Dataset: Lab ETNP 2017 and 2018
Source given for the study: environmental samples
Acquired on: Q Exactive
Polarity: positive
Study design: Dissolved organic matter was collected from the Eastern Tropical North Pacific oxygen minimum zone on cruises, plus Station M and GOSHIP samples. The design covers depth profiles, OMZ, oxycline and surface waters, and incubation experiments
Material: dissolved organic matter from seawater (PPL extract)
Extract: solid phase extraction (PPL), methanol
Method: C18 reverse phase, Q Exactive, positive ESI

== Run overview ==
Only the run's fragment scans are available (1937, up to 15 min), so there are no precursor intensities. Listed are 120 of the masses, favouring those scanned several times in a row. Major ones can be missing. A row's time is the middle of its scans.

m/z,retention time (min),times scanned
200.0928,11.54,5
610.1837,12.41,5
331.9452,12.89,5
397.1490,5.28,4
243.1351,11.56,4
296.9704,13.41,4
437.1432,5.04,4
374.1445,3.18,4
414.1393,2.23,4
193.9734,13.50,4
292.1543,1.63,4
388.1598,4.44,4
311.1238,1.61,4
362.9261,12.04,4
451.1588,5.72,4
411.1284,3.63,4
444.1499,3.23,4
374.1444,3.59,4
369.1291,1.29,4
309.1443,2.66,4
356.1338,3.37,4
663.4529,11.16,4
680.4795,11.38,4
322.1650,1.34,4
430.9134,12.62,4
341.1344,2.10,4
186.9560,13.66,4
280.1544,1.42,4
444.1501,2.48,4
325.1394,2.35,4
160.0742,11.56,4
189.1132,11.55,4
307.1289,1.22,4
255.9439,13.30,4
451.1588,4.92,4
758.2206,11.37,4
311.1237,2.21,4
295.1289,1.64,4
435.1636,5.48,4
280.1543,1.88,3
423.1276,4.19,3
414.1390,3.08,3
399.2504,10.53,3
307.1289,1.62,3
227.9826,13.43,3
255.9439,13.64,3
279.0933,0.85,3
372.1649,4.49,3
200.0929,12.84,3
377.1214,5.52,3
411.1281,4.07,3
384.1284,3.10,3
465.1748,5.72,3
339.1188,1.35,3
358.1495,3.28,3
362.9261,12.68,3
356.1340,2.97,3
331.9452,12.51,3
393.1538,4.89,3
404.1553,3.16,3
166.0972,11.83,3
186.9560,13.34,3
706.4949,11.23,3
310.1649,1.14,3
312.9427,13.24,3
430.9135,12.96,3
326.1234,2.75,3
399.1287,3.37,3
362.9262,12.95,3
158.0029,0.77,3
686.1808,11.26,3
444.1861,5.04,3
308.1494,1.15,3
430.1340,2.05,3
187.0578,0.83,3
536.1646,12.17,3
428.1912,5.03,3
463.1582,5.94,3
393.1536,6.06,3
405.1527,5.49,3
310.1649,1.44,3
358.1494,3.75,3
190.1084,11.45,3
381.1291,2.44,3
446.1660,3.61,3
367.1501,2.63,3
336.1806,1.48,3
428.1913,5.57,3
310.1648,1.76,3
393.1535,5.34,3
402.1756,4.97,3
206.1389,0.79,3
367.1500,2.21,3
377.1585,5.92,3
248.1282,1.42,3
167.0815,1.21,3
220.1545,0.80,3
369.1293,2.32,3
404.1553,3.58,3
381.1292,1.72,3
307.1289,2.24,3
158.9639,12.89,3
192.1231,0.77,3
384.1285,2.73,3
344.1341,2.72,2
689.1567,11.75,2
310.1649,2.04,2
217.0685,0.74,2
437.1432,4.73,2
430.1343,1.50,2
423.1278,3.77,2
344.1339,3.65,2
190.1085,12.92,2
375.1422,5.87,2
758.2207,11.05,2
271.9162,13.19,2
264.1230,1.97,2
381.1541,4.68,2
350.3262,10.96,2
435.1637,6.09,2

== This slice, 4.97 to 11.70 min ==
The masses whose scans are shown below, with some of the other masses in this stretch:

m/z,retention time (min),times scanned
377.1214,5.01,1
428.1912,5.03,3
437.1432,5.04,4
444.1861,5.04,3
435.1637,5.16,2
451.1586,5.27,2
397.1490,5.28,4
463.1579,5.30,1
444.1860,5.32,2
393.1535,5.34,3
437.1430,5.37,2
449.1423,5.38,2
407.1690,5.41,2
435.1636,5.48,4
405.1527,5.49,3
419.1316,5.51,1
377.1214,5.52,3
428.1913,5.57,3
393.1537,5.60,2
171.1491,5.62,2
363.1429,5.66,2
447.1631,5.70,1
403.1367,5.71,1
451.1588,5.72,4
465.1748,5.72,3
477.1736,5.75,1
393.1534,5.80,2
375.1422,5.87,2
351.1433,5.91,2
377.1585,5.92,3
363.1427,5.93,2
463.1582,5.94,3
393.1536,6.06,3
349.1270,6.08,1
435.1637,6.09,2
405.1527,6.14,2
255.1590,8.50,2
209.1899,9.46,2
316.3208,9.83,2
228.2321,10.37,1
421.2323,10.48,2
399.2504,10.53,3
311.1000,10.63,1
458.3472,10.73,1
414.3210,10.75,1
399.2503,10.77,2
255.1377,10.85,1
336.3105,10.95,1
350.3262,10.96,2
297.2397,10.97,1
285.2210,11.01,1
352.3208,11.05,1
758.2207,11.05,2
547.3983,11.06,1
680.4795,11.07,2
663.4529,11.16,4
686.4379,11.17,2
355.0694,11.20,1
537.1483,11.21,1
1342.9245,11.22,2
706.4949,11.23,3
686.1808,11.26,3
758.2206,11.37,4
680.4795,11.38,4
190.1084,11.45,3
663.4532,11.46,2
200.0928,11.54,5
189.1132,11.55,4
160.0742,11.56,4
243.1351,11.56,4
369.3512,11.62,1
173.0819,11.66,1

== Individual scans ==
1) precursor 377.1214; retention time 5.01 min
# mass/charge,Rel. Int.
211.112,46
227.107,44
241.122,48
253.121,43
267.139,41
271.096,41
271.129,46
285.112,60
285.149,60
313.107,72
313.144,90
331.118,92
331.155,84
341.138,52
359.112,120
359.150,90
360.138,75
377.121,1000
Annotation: Ion formula C19H21O8+; adduct and structure open. Possibly formed in the source. Confidence 0.96.
Peaks:
m/z 377.121 C19H21O8+ (precursor)
m/z 359.112 C19H19O7+ (loss of H2O)
m/z 331.118 C18H19O6+ (loss of CH2O2)
m/z 313.107 C18H17O5+ (loss of CH2O2 + H2O)
m/z 285.112 C17H17O4+ (loss of C2H4O4)
m/z 271.096 C16H15O4+ (loss of C3H6O4)
m/z 241.122 C16H17O2+ (loss of C3H4O6)
m/z 227.107 C15H15O2+ (loss of C4H6O6)
m/z 211.112 C15H15O+ (loss of C4H6O7)

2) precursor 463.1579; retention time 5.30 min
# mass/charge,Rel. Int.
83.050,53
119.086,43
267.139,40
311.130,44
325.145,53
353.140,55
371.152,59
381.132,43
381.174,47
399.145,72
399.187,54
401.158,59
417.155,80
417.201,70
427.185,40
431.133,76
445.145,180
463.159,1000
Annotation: Tentative composition C21H28NaO10+. Another ion of the same compound would help confirm this.

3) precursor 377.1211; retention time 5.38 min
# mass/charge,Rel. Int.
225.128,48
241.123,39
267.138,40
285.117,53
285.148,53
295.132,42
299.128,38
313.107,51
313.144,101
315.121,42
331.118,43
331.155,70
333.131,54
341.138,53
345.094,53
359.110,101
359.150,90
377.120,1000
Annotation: Mass differences fit H2O to 359.110, CH4O to 345.094, CO2 to 333.131.

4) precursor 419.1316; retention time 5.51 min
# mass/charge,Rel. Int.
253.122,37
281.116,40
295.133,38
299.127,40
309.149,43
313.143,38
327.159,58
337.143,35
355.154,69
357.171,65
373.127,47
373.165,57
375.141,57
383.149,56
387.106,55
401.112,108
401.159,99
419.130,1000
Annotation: Mass differences fit CH4O to 387.106, CH2O2 to 373.127.

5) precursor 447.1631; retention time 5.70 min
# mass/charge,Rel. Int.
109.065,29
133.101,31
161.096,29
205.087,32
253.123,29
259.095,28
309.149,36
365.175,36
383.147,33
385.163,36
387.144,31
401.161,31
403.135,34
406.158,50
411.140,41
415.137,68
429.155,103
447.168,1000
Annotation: Mass differences fit CH4O to 415.137, CH2O2 + H2O to 383.147. Fragments with one fitting formula: 133.101 C10H13+, 109.065 C7H9O+.

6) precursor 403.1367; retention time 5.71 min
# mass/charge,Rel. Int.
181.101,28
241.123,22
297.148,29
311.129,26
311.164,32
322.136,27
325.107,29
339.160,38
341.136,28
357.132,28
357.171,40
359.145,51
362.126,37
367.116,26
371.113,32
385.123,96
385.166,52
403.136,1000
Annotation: Mass differences fit 2 H2O to 367.116, CH2O2 to 357.132.

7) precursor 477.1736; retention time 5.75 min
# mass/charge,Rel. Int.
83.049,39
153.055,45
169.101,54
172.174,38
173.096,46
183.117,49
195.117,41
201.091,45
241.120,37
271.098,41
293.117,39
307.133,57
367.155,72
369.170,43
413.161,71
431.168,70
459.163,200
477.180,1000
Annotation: Mass differences fit H2O to 459.163, CH2O2 to 431.168. Fragments with one fitting formula: 169.101 C13H13+, 153.055 C8H9O3+, 83.049 C5H7O+.

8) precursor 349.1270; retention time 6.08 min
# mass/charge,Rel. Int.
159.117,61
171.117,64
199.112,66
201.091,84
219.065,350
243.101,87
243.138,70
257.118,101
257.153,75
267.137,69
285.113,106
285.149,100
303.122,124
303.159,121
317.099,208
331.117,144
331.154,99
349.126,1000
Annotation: Ion formula C18H21O7+; adduct and structure open. Possibly formed in the source. Confidence 0.97.
Peaks:
m/z 349.126 C18H21O7+ (precursor)
m/z 331.117 C18H19O6+ (loss of H2O)
m/z 303.122 C17H19O5+ (loss of CH2O2)
m/z 285.113 C17H17O4+ (loss of CH2O2 + H2O)
m/z 257.118 C16H17O3+ (loss of C2H4O4)
m/z 243.138 C16H19O2+ (loss of C2H2O5)
m/z 243.101 C15H15O3+ (loss of C3H6O4)
m/z 219.065 C12H11O4+ (loss of C6H10O3)
m/z 201.091 C13H13O2+ (loss of C5H8O5)
m/z 199.112 C14H15O+ (loss of C4H6O6)
m/z 171.117 C13H15+ (loss of C5H6O7)
m/z 159.117 C12H15+ (loss of C6H6O7)

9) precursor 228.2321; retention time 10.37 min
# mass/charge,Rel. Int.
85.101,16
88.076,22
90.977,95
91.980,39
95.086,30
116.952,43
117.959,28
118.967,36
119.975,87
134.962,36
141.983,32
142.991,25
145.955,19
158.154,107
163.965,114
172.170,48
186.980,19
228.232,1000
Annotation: C14H30NO+; most likely C14H29NO as [M+H]+. No structure assigned.

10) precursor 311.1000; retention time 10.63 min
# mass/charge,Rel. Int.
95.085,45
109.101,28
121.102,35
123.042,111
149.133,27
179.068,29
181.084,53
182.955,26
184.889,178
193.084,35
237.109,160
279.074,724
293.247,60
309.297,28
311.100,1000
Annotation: C15H14F3N2O2+; most likely C15H13F3N2O2 as [M+H]+. No structure assigned. Confidence 0.94.
Peaks:
m/z 311.100 C15H14F3N2O2+ (precursor)
m/z 279.074 C14H10F3N2O+ (loss of CH4O)
m/z 123.042 C5H6F3+ (loss of C10H8N2O2)
m/z 95.085 C7H11+
Possible structures for C15H13F3N2O2 [M+H]+ (probability):
COC(=O)c1cccnc1Nc1cccc(C(F)(F)F)c1C 34%
not listed 66%

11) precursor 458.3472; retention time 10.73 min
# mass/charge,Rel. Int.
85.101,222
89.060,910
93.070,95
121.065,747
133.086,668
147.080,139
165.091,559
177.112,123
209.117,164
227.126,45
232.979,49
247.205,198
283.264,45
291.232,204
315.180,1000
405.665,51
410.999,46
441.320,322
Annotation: C25H48NO6+; most likely C25H44O6 as [M+NH4]+. No structure assigned. Confidence 1.00. Class: Benzene and substituted derivatives.
Peaks:
m/z 441.320 C25H45O6+ (loss of NH3)
m/z 315.180 C16H27O6+ (loss of C9H21N)
m/z 247.205 C17H27O+
m/z 209.117 C12H17O3+
m/z 165.091 C10H13O2+
m/z 147.080 C10H11O+
m/z 121.065 C8H9O+
m/z 93.070 C7H9+
m/z 85.101 C6H13+
Possible structures for C25H44O6 [M+NH4]+ (probability):
CCCCCCC(C)(C)c1ccc(OCCOCCOCCOCCOCCO)cc1 28%
CCCCCCCCCc1ccc(OCCOCCOCCOCCOCCO)cc1 14%
not listed 58%

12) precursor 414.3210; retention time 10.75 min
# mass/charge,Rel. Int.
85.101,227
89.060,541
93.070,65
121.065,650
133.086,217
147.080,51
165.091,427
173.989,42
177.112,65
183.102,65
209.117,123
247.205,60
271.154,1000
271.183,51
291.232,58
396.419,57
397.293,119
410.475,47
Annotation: C23H44NO5+; most likely C23H40O5 as [M+NH4]+. No structure assigned. Confidence 0.99.
Peaks:
m/z 271.154 C14H23O5+ (loss of C9H21N)
m/z 209.117 C12H17O3+
m/z 183.102 C10H15O3+
m/z 165.091 C10H13O2+
m/z 147.080 C10H11O+
m/z 121.065 C8H9O+
m/z 93.070 C7H9+
m/z 85.101 C6H13+

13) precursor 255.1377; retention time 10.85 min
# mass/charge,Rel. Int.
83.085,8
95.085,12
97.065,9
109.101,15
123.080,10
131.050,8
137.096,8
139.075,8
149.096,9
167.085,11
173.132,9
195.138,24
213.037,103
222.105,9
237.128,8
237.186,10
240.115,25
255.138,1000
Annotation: C17H19O2+; most likely C17H18O2 as [M+H]+. No structure assigned.

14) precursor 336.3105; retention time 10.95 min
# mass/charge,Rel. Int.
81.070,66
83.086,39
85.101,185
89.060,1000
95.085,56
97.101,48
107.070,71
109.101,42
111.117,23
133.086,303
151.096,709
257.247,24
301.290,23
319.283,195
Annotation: [M+NH4]+ of C18H38O4; probably Triethylene Glycol Monododecyl Ether, CCCCCCCCCCCCOCCOCCOCCO or a near isomer. Confidence 0.72. Class: Organooxygen compounds.
Peaks:
m/z 151.096 C6H15O4+ (loss of C12H27N)
m/z 109.101 C8H13+
m/z 107.070 C4H11O3+
m/z 97.101 C7H13+
m/z 95.085 C7H11+
m/z 85.101 C6H13+
m/z 81.070 C6H9+

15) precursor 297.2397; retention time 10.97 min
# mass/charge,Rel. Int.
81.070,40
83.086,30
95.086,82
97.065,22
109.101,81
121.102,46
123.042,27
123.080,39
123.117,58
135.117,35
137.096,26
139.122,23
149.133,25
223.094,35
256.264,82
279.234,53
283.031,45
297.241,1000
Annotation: Tentative composition C18H33O3+. Confidence 0.80.
Peaks:
m/z 297.241 C18H33O3+ (precursor)
m/z 149.133 C11H17+ (loss of C7H16O3)
m/z 137.096 C9H13O+ (loss of C9H20O2)
m/z 135.117 C10H15+ (loss of C8H18O3)
m/z 123.117 C9H15+ (loss of C9H18O3)
m/z 123.080 C8H11O+ (loss of C10H22O2)
m/z 121.102 C9H13+ (loss of C9H20O3)
m/z 109.101 C8H13+ (loss of C10H20O3)
m/z 97.065 C6H9O+
m/z 95.086 C7H11+
m/z 83.086 C6H11+
m/z 81.070 C6H9+

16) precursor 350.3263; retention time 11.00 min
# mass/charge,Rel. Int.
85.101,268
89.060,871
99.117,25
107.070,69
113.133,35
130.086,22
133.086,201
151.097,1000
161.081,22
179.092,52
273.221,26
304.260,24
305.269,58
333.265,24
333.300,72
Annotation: Tentatively 2-[2-(2-tridecoxyethoxy)ethoxy]ethanol, CCCCCCCCCCCCCOCCOCCOCCO or a related isomer (C19H40O4, [M+NH4]+). Confidence 0.56. Class: Organooxygen compounds.
Peaks:
m/z 333.300 C19H41O4+ (loss of NH3)
m/z 305.269 C17H37O4+ (loss of C2H7N)
m/z 151.097 C6H15O4+ (loss of C13H29N)
m/z 107.070 C4H11O3+
m/z 85.101 C6H13+

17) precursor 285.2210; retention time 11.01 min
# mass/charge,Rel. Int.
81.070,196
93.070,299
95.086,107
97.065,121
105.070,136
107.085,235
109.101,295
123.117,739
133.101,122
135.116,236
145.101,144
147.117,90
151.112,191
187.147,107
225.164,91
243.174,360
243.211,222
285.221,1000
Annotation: Ion formula C20H29O+; adduct and structure open. Confidence 1.00.
Peaks:
m/z 285.221 C20H29O+ (precursor)
m/z 243.211 C18H27+ (loss of C2H2O)
m/z 243.174 C17H23O+ (loss of C3H6)
m/z 225.164 C17H21+ (loss of C3H8O)
m/z 187.147 C14H19+ (loss of C6H10O)
m/z 151.112 C10H15O+ (loss of C10H14)
m/z 147.117 C11H15+ (loss of C9H14O)
m/z 145.101 C11H13+ (loss of C9H16O)
m/z 135.116 C10H15+ (loss of C10H14O)
m/z 133.101 C10H13+ (loss of C10H16O)
m/z 123.117 C9H15+ (loss of C11H14O)
m/z 109.101 C8H13+ (loss of C12H16O)
m/z 107.085 C8H11+ (loss of C12H18O)
m/z 105.070 C8H9+ (loss of C12H20O)
m/z 97.065 C6H9O+ (loss of C14H20)
m/z 95.086 C7H11+ (loss of C13H18O)
m/z 93.070 C7H9+ (loss of C13H20O)
m/z 81.070 C6H9+

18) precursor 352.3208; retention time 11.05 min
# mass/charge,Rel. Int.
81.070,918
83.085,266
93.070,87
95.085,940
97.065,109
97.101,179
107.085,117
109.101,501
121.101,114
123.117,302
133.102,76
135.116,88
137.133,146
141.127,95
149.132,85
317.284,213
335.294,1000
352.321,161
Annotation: Tentatively the lipid FA 22:3 (C22H38O2, [M+NH4]+). Confidence 0.54.
Peaks:
m/z 352.321 C22H42NO2+ (precursor)
m/z 335.294 C22H39O2+ (loss of NH3)
m/z 317.284 C22H37O+ (loss of H2O + NH3)
m/z 149.132 C11H17+
m/z 141.127 C9H17O+
m/z 137.133 C10H17+
m/z 135.116 C10H15+
m/z 133.102 C10H13+
m/z 123.117 C9H15+
m/z 121.101 C9H13+
m/z 109.101 C8H13+
m/z 107.085 C8H11+
m/z 97.101 C7H13+
m/z 97.065 C6H9O+
m/z 95.085 C7H11+
m/z 93.070 C7H9+
m/z 83.085 C6H11+
m/z 81.070 C6H9+

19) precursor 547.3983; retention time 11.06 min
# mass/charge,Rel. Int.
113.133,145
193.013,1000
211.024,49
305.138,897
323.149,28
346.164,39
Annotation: C33H55O6+; most likely C33H54O6 as [M+H]+. No structure assigned. Confidence 0.99. Class: Benzene and substituted derivatives.
Peaks:
m/z 305.138 C17H21O5+
m/z 211.024 C9H7O6+
m/z 193.013 C9H5O5+
m/z 113.133 C8H17+

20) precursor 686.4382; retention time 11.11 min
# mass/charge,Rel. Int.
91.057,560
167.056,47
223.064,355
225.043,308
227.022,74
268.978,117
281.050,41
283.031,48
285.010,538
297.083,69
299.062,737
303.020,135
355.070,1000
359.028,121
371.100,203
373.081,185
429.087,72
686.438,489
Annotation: Likely siloxane background ion. Confidence 0.95.

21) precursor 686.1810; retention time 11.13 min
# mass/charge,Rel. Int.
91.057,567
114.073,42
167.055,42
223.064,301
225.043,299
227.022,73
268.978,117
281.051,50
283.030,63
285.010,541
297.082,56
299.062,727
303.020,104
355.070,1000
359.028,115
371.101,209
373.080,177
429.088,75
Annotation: Likely siloxane background ion. Confidence 0.95.

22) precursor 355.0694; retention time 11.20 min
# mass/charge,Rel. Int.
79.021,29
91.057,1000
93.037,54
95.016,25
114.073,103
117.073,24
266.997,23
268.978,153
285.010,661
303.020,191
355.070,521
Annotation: Likely siloxane background ion. Confidence 0.95.

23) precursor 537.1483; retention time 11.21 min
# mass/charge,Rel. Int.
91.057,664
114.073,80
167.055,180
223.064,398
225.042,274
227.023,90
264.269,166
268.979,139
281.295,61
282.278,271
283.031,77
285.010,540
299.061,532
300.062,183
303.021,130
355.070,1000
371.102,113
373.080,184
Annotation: Likely siloxane background ion. Confidence 0.95.

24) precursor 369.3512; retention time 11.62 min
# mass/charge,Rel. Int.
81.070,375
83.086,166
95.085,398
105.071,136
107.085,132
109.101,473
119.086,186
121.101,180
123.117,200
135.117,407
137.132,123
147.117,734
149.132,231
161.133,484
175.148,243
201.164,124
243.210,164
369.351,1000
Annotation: Ion formula C27H45+; adduct and structure open. Confidence 1.00. Class: Steroids and steroid derivatives.
Peaks:
m/z 369.351 C27H45+ (precursor)
m/z 243.210 C18H27+ (loss of C9H18)
m/z 201.164 C15H21+ (loss of C12H24)
m/z 175.148 C13H19+ (loss of C14H26)
m/z 161.133 C12H17+
m/z 149.132 C11H17+
m/z 147.117 C11H15+
m/z 137.132 C10H17+
m/z 135.117 C10H15+
m/z 123.117 C9H15+
m/z 121.101 C9H13+
m/z 119.086 C9H11+
m/z 109.101 C8H13+
m/z 107.085 C8H11+
m/z 105.071 C8H9+
m/z 95.085 C7H11+
m/z 83.086 C6H11+
m/z 81.070 C6H9+

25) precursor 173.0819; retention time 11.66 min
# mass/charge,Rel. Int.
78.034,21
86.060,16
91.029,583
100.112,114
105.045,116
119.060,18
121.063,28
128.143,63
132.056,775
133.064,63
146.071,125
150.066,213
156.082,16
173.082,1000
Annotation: Ion formula C9H9N4+; adduct and structure open. Confidence 0.93.
Peaks:
m/z 173.082 C9H9N4+ (precursor)
m/z 146.071 C8H8N3+ (loss of HCN)
m/z 132.056 C7H6N3+ (loss of C2H3N)
m/z 105.045 C6H5N2+ (loss of C3H4N2)
m/z 91.029 C5H3N2+ (loss of C4H6N2)

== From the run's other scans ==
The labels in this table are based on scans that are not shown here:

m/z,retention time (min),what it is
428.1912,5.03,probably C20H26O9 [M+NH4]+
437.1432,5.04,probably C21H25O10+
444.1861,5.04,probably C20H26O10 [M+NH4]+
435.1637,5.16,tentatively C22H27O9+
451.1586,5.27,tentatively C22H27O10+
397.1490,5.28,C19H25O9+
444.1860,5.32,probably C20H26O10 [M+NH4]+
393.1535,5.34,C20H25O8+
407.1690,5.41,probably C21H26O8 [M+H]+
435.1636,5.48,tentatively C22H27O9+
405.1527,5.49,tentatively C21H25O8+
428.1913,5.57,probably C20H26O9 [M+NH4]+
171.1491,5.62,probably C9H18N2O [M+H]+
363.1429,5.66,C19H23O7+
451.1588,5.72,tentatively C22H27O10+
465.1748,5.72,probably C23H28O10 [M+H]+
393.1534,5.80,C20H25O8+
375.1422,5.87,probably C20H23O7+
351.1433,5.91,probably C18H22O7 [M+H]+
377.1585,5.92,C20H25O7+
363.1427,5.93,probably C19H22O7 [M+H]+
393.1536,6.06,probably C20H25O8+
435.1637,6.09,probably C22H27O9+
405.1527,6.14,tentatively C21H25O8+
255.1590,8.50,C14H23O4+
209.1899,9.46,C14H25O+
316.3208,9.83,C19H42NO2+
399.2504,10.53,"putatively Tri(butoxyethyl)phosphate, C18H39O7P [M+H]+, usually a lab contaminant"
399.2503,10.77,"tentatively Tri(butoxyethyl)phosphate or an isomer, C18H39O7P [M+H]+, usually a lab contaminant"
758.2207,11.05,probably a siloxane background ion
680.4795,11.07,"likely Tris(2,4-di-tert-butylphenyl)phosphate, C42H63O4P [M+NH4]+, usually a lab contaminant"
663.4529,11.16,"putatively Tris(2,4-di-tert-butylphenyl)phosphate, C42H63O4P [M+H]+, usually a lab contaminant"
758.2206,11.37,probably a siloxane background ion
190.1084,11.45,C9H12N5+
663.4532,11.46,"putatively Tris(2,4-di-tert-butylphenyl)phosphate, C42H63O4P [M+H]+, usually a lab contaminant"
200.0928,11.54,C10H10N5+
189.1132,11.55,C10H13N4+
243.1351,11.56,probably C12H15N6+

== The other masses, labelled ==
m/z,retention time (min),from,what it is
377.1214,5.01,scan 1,probably C19H21O8+
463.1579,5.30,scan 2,tentatively C21H28NaO10+
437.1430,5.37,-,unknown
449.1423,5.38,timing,probably [M+Na]+ of the molecule that gives 444.1860 (C20H26O10)
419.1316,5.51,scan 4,unknown
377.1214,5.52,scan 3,unknown
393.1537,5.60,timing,probably [M+H-H2O]+ of the molecule that gives 428.1913 (C20H26O9)
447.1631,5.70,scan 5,unknown
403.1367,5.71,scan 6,unknown
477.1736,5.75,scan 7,unknown
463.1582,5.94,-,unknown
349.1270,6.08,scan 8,probably C18H21O7+
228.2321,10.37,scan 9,probably C14H29NO [M+H]+
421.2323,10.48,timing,"probably [M+Na]+ of the molecule that gives 399.2504 (putatively Tri(butoxyethyl)phosphate), usually a lab contaminant"
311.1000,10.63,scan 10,probably C15H13F3N2O2 [M+H]+
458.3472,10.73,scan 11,probably C25H44O6 [M+NH4]+
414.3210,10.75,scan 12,probably C23H40O5 [M+NH4]+
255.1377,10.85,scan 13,probably C17H18O2 [M+H]+
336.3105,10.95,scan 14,"likely Triethylene Glycol Monododecyl Ether or an isomer, C18H38O4 [M+NH4]+, usually a lab contaminant"
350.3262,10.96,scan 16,"tentatively 2-[2-(2-tridecoxyethoxy)ethoxy]ethanol or an isomer, C19H40O4 [M+NH4]+, usually a lab contaminant"
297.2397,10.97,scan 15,tentatively C18H33O3+
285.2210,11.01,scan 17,C20H29O+
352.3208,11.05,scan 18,"tentatively FA 22:3, C22H38O2 [M+NH4]+"
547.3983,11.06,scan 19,probably C33H54O6 [M+H]+
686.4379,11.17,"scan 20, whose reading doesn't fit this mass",unknown
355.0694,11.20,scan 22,probably a siloxane background ion
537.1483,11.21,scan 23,probably a siloxane background ion
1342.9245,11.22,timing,"probably [2M+NH4]+ of the molecule that gives 663.4529 (putatively Tris(2,4-di-tert-butylphenyl)phosphate), usually a lab contaminant"
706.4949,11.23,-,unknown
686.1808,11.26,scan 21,probably a siloxane background ion
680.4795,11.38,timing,"probably [M+NH4]+ of the molecule that gives 663.4532 (putatively Tris(2,4-di-tert-butylphenyl)phosphate), usually a lab contaminant"
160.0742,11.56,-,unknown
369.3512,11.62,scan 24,C27H45+
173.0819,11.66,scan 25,C9H9N4+

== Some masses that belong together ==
- At 5.32 min, 2 masses probably come from one molecule, C20H26O10: 444.1860 [M+NH4]+ and 449.1423 [M+Na]+.
- At 5.57 min, 2 masses probably come from one molecule, C20H26O9: 428.1913 [M+NH4]+ and 393.1537 [M+H-H2O]+.
- At 10.53 min, 2 masses probably come from one molecule, putatively Tri(butoxyethyl)phosphate (C18H39O7P), usually a lab contaminant: 399.2504 [M+H]+ and 421.2323 [M+Na]+.
- At 11.16 min, 2 masses probably come from one molecule, putatively Tris(2,4-di-tert-butylphenyl)phosphate (C42H63O4P), usually a lab contaminant: 663.4529 [M+H]+ and 1342.9245 [2M+NH4]+.
- At 11.46 min, 2 masses probably come from one molecule, putatively Tris(2,4-di-tert-butylphenyl)phosphate (C42H63O4P), usually a lab contaminant: 663.4532 [M+H]+ and 680.4795 [M+NH4]+.